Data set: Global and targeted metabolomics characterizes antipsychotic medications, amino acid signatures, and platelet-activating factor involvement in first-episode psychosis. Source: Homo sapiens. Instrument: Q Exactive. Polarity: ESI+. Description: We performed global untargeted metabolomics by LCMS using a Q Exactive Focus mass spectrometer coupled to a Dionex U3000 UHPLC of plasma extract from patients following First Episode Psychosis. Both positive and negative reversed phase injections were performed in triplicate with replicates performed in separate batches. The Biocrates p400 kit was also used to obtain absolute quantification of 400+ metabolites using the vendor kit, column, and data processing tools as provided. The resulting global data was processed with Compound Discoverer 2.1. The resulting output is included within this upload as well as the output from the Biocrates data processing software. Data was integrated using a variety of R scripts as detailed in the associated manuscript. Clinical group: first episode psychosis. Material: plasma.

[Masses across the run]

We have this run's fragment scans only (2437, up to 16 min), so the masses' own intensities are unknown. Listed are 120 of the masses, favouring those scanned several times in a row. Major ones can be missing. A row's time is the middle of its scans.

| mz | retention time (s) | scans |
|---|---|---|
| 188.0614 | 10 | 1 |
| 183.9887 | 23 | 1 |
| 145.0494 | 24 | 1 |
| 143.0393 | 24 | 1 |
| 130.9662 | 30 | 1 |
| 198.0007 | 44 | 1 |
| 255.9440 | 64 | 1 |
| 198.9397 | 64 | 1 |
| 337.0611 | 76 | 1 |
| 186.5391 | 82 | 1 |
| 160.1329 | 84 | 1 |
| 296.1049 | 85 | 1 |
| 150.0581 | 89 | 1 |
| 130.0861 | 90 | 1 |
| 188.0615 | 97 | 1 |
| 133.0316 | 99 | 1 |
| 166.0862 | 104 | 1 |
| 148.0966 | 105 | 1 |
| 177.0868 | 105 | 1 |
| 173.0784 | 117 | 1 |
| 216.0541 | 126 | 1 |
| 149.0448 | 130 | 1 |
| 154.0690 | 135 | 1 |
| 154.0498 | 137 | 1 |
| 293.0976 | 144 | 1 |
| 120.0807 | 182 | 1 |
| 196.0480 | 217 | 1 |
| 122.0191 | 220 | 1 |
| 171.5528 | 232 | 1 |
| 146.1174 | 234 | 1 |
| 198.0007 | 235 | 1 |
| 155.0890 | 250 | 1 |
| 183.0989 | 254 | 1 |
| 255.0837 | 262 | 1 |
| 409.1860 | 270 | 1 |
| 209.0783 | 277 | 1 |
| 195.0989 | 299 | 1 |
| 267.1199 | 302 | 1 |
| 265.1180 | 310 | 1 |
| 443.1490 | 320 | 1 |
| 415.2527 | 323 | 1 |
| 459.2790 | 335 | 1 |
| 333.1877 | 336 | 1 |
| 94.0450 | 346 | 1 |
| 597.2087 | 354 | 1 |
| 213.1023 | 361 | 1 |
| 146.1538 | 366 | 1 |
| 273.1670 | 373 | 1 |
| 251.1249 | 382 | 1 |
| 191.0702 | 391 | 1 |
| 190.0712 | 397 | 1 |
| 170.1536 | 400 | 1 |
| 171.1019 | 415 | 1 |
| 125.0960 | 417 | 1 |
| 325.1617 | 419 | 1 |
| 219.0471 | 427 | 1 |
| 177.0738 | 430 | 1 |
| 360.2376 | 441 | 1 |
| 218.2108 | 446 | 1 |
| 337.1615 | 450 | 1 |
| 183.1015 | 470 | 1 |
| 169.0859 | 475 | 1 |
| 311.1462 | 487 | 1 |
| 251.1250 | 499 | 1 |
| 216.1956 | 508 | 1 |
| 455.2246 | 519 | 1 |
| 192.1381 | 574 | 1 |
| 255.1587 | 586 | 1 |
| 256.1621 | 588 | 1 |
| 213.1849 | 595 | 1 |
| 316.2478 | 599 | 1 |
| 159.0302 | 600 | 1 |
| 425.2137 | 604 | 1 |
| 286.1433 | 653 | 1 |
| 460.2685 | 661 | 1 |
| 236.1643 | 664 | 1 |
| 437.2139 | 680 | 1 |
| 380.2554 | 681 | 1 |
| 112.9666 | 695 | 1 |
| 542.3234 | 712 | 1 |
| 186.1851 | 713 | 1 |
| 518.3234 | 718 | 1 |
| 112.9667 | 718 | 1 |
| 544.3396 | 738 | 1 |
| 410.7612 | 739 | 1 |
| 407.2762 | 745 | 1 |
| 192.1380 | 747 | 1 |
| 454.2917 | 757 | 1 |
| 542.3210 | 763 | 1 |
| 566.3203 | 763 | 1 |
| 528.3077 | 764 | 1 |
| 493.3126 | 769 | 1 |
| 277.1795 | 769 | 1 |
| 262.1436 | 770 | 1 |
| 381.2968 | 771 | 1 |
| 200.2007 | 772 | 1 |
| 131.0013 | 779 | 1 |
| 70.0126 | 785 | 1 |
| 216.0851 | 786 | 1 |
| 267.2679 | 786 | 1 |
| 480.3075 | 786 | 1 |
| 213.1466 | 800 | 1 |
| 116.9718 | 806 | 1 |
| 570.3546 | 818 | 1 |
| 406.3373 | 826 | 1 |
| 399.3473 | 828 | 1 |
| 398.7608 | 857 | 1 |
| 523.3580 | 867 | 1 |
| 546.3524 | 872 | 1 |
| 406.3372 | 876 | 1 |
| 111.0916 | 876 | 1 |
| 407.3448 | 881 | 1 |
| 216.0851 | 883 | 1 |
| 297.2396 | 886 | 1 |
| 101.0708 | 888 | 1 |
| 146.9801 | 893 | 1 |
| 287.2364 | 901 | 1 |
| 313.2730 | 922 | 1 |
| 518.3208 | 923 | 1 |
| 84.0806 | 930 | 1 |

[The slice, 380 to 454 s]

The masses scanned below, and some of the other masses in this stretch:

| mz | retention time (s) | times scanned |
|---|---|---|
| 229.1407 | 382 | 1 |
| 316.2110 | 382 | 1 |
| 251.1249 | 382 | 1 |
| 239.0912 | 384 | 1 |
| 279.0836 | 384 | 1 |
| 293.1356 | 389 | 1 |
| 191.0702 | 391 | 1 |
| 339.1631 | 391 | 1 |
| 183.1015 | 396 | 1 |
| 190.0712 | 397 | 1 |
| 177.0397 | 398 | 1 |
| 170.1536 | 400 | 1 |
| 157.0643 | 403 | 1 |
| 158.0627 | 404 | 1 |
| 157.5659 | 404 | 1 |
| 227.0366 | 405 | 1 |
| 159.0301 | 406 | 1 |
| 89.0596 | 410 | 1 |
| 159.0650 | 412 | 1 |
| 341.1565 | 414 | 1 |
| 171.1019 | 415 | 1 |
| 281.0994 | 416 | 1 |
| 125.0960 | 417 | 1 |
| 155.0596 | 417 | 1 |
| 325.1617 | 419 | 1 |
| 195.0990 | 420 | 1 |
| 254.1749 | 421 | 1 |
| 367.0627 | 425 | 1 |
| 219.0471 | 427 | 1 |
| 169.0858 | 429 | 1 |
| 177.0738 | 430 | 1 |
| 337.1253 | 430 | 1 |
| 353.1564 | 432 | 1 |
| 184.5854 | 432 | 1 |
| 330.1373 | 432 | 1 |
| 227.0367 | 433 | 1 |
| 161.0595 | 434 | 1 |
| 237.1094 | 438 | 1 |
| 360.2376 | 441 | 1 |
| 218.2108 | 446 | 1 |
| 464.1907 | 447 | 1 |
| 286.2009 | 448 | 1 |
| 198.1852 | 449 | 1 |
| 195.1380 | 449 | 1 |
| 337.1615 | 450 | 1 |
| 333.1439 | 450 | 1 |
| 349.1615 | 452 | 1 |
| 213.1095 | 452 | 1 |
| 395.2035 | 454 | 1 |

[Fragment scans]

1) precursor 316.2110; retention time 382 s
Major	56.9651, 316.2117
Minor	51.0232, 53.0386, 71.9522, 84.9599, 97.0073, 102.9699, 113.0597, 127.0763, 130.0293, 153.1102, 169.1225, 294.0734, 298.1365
Fragments with one fitting formula: 169.1225 C10H17O2+, 113.0597 C6H9O2+, 53.0386 C4H5+, 51.0232 C4H3+.

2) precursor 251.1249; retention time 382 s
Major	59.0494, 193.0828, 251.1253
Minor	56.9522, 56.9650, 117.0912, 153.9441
Likely formula C12H20O4 ([M+Na]+, ion C12H20NaO4+).
Annotated peaks: 251.1253 precursor | 193.0828 C9H14NaO3+ loss of C3H6O | 117.0912 C6H13O2+ loss of C6H7NaO2 | 59.0494 C3H7O+ loss of C9H13NaO3

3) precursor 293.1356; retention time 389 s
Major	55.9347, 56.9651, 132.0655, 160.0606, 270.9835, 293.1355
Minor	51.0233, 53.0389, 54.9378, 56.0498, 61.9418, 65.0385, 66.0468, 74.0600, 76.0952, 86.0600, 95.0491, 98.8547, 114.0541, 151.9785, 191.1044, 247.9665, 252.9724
Fragments with one fitting formula: 132.0655 C5H10NO3+, 86.0600 C4H8NO+, 74.0600 C3H8NO+, 56.0498 C3H6N+, 53.0389 C4H5+, 51.0233 C4H3+.

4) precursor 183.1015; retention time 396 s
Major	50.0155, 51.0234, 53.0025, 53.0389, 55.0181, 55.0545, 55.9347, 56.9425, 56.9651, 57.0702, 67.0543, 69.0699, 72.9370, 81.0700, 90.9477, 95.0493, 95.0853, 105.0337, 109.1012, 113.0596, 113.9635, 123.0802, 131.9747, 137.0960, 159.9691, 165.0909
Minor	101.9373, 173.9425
Tentative composition C10H15O3+. Some main peaks are unassigned, so the spectrum may be mixed.

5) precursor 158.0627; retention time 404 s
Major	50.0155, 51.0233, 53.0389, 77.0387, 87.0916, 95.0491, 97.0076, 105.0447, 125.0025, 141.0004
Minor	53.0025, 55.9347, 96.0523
Fragments with one fitting formula: 95.0491 C6H7O+, 53.0389 C4H5+, 51.0233 C4H3+. Candidate ion formulas, none certain: C7H12NOS+, score 0.44.

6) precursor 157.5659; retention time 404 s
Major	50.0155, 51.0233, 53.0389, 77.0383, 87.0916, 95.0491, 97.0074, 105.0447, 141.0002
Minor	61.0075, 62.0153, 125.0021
No annotation.

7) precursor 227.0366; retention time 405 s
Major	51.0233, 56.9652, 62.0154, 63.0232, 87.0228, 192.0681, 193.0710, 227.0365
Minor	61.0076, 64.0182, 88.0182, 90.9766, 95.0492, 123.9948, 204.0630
Candidate ion formulas, none certain: C13H8ClN2+, score 0.88. Top candidate: [M+H]+ of C13H7ClN2. Under C13H8ClN2+: fragment formulas: 123.9948 C6H3ClN+, 64.0182 C4H2N+, 63.0232 C5H3+, 51.0233 C4H3+.

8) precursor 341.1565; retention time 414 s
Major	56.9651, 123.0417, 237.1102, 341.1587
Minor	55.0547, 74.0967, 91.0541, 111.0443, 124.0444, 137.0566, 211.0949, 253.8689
Fragments with one fitting formula: 111.0443 C6H7O2+, 91.0541 C7H7+, 74.0967 C4H12N+, 55.0547 C4H7+.

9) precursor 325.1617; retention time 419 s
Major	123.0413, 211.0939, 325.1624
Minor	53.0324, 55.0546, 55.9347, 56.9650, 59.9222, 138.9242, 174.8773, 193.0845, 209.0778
Tentative composition C15H26NaO6+.
Annotated peaks: 325.1624 precursor | 211.0939 C9H16NaO4+ loss of C6H10O2 | 209.0778 C9H14NaO4+ loss of C6H12O2 | 123.0413 C5H8NaO2+ | 55.0546 C4H7+

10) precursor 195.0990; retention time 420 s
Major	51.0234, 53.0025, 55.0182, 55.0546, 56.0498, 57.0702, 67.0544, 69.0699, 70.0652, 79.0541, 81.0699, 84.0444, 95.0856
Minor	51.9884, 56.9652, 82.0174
Fragments with one fitting formula: 95.0856 C7H11+, 81.0699 C6H9+, 70.0652 C4H8N+, 69.0699 C5H9+, 67.0544 C5H7+, 57.0702 C4H9+, 56.0498 C3H6N+, 55.0546 C4H7+, 55.0182 C3H3O+.

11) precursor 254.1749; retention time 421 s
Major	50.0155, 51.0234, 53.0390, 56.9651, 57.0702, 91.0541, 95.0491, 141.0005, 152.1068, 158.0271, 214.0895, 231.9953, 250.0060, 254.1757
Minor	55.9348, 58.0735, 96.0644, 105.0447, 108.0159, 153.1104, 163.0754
Fragments with one fitting formula: 152.1068 C9H14NO+, 95.0491 C6H7O+, 91.0541 C7H7+, 57.0702 C4H9+, 53.0390 C4H5+, 51.0234 C4H3+.

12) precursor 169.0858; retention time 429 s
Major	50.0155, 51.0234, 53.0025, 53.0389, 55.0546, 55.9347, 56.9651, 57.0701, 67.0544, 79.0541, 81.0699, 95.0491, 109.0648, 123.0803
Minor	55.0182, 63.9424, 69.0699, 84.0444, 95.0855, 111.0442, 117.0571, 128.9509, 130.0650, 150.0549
Likely formula C9H12O3 ([M+H]+, ion C9H13O3+).
Annotated peaks: 123.0803 C8H11O+ loss of CH2O2 | 111.0442 C6H7O2+ loss of C3H6O | 109.0648 C7H9O+ loss of C2H4O2 | 95.0855 C7H11+ loss of C2H2O3 | 95.0491 C6H7O+ loss of C3H6O2 | 81.0699 C6H9+ loss of C3H4O3 | 79.0541 C6H7+ loss of C3H6O3 | 69.0699 C5H9+ loss of C4H4O3 | 67.0544 C5H7+ loss of C4H6O3 | 57.0701 C4H9+ loss of C5H4O3 | 55.0546 C4H7+ loss of C5H6O3 | 55.0182 C3H3O+ loss of C6H10O2 | 53.0389 C4H5+ loss of C5H8O3 | 53.0025 C3HO+ loss of C6H12O2 | 51.0234 C4H3+ loss of C5H10O3 | 50.0155 C4H2+•

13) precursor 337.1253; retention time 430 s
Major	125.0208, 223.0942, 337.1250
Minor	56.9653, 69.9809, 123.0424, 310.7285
Tentative composition C15H22NaO7+.
Annotated peaks: 337.1250 precursor | 223.0942 C10H16NaO4+ loss of C5H6O3 | 125.0208 C4H6NaO3+ | 123.0424 C5H8NaO2+

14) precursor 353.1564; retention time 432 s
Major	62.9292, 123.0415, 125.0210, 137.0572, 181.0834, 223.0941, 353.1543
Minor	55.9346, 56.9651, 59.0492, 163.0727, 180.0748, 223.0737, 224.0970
Likely formula C16H26O7 ([M+Na]+, ion C16H26NaO7+).
Annotated peaks: 353.1543 precursor | 223.0941 C10H16NaO4+ loss of C6H10O3 | 181.0834 C8H14NaO3+ loss of C8H12O4 | 163.0727 C8H12NaO2+ loss of C8H14O5 | 137.0572 C6H10NaO2+ | 125.0210 C4H6NaO3+ | 123.0415 C5H8NaO2+ | 59.0492 C3H7O+

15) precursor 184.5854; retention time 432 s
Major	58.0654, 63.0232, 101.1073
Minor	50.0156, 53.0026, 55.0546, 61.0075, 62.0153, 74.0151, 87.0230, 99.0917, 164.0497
No annotation.

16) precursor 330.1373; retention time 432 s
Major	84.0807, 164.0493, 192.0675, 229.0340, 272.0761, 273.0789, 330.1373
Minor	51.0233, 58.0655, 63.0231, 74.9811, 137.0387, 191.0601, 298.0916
Fragments with one fitting formula: 84.0807 C5H10N+, 58.0655 C3H8N+, 51.0233 C4H3+. Commonly read as 84.0807 (lysine or pipecolate immonium), though other structures fit.

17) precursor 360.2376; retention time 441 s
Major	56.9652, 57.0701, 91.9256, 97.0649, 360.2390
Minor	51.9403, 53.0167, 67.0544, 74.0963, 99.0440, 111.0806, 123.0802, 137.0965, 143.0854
Fragments with one fitting formula: 143.0854 C11H11+, 137.0965 C9H13O+, 111.0806 C7H11O+, 99.0440 C5H7O2+, 97.0649 C6H9O+, 74.0963 C4H12N+, 67.0544 C5H7+, 57.0701 C4H9+.

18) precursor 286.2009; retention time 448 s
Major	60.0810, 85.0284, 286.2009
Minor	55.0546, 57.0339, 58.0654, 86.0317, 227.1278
Fragments are those of a acylcarnitine. Mass fits CAR 8:1, C15H27NO4, as [M+H]+. Double-bond position and branching are not determined.
Annotated peaks: 286.2009 precursor | 227.1278 C12H19O4+ loss of C3H9N | 85.0284 C4H5O2+ | 60.0810 C3H10N+ | 58.0654 C3H8N+ | 57.0339 C3H5O+ | 55.0546 C4H7+

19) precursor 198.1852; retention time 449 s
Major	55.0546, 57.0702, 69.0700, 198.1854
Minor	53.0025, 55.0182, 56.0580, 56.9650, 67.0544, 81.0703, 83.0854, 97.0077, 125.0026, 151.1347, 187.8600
Composition C12H24NO+; not identified further.
Annotated peaks: 198.1854 precursor | 83.0854 C6H11+ loss of C6H13NO | 81.0703 C6H9+ loss of C6H15NO | 69.0700 C5H9+ loss of C7H15NO | 67.0544 C5H7+ loss of C7H17NO | 57.0702 C4H9+ loss of C8H15NO | 55.0546 C4H7+ loss of C8H17NO | 55.0182 C3H3O+ loss of C9H21N | 53.0025 C3HO+

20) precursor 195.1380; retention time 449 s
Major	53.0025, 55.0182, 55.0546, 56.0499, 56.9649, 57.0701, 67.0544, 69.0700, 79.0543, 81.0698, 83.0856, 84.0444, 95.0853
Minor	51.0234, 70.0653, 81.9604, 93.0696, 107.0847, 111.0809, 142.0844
Composition C12H19O2+; not identified further.
Annotated peaks: 111.0809 C7H11O+ loss of C5H8O | 107.0847 C8H11+ loss of C4H8O2 | 95.0853 C7H11+ loss of C5H8O2 | 93.0696 C7H9+ loss of C5H10O2 | 83.0856 C6H11+ loss of C6H8O2 | 81.0698 C6H9+ loss of C6H10O2 | 79.0543 C6H7+ loss of C6H12O2 | 69.0700 C5H9+ loss of C7H10O2 | 67.0544 C5H7+ loss of C7H12O2 | 57.0701 C4H9+ loss of C8H10O2 | 55.0546 C4H7+ loss of C8H12O2 | 55.0182 C3H3O+ loss of C9H16O | 53.0025 C3HO+ loss of C9H18O | 51.0234 C4H3+ loss of C8H16O2

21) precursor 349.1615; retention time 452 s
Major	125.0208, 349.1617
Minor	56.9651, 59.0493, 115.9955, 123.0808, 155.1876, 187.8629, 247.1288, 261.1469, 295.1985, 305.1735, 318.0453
Tentative composition C17H26NaO6+.
Annotated peaks: 349.1617 precursor | 305.1735 C16H26NaO4+ loss of CO2 | 261.1469 C14H22NaO3+ loss of C3H4O3 | 125.0208 C4H6NaO3+ | 123.0808 C8H11O+ | 59.0493 C3H7O+

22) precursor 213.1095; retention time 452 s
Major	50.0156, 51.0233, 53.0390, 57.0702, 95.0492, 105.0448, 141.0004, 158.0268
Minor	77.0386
Fragments with one fitting formula: 105.0448 C6H5N2+, 57.0702 C4H9+. Candidate ion formulas, none certain: C7H13N6O2+, score 0.21; C9H18NaO4+, score 0.12.

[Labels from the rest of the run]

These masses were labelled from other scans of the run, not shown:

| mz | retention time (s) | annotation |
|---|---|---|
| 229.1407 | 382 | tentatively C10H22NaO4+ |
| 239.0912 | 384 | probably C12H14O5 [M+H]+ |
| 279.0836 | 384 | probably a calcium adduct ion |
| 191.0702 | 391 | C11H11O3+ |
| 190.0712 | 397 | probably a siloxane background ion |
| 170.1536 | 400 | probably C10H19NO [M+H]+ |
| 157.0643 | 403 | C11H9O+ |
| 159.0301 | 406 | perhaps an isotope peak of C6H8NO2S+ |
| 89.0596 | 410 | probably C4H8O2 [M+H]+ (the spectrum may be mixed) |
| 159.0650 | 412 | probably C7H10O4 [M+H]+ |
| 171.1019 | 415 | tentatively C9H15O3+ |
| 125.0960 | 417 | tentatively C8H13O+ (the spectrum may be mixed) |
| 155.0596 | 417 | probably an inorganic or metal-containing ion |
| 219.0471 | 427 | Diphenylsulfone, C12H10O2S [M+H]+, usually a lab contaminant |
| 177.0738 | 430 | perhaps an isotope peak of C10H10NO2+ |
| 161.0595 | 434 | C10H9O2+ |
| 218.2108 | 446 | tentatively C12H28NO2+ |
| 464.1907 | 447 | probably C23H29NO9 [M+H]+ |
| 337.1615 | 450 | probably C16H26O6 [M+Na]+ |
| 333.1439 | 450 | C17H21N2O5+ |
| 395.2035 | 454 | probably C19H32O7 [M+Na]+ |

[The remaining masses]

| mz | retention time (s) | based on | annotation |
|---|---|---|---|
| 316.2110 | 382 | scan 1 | not assigned |
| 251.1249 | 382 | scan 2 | probably C12H20O4 [M+Na]+ |
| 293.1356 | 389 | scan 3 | not assigned |
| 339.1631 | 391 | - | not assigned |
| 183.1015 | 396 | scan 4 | tentatively C10H15O3+ (the spectrum may be mixed) |
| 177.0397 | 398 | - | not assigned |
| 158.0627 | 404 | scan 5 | not assigned |
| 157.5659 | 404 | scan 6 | not assigned |
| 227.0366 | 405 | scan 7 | not assigned |
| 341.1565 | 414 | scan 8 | not assigned |
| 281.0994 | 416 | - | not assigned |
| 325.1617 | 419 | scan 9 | tentatively C15H26NaO6+ |
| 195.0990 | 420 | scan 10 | not assigned |
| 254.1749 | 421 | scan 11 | not assigned |
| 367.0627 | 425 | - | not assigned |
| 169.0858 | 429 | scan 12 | probably C9H12O3 [M+H]+ |
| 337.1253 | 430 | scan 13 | tentatively C15H22NaO7+ |
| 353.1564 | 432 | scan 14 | probably C16H26O7 [M+Na]+ |
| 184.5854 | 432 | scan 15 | not assigned |
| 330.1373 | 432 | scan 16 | not assigned |
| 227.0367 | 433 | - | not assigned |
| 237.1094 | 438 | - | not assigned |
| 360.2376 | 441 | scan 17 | not assigned |
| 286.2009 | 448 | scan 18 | CAR 8:1, C15H27NO4 [M+H]+ |
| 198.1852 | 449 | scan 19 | C12H24NO+ |
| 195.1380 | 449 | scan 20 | C12H19O2+ |
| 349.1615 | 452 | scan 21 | tentatively C17H26NaO6+ |
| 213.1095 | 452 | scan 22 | not assigned |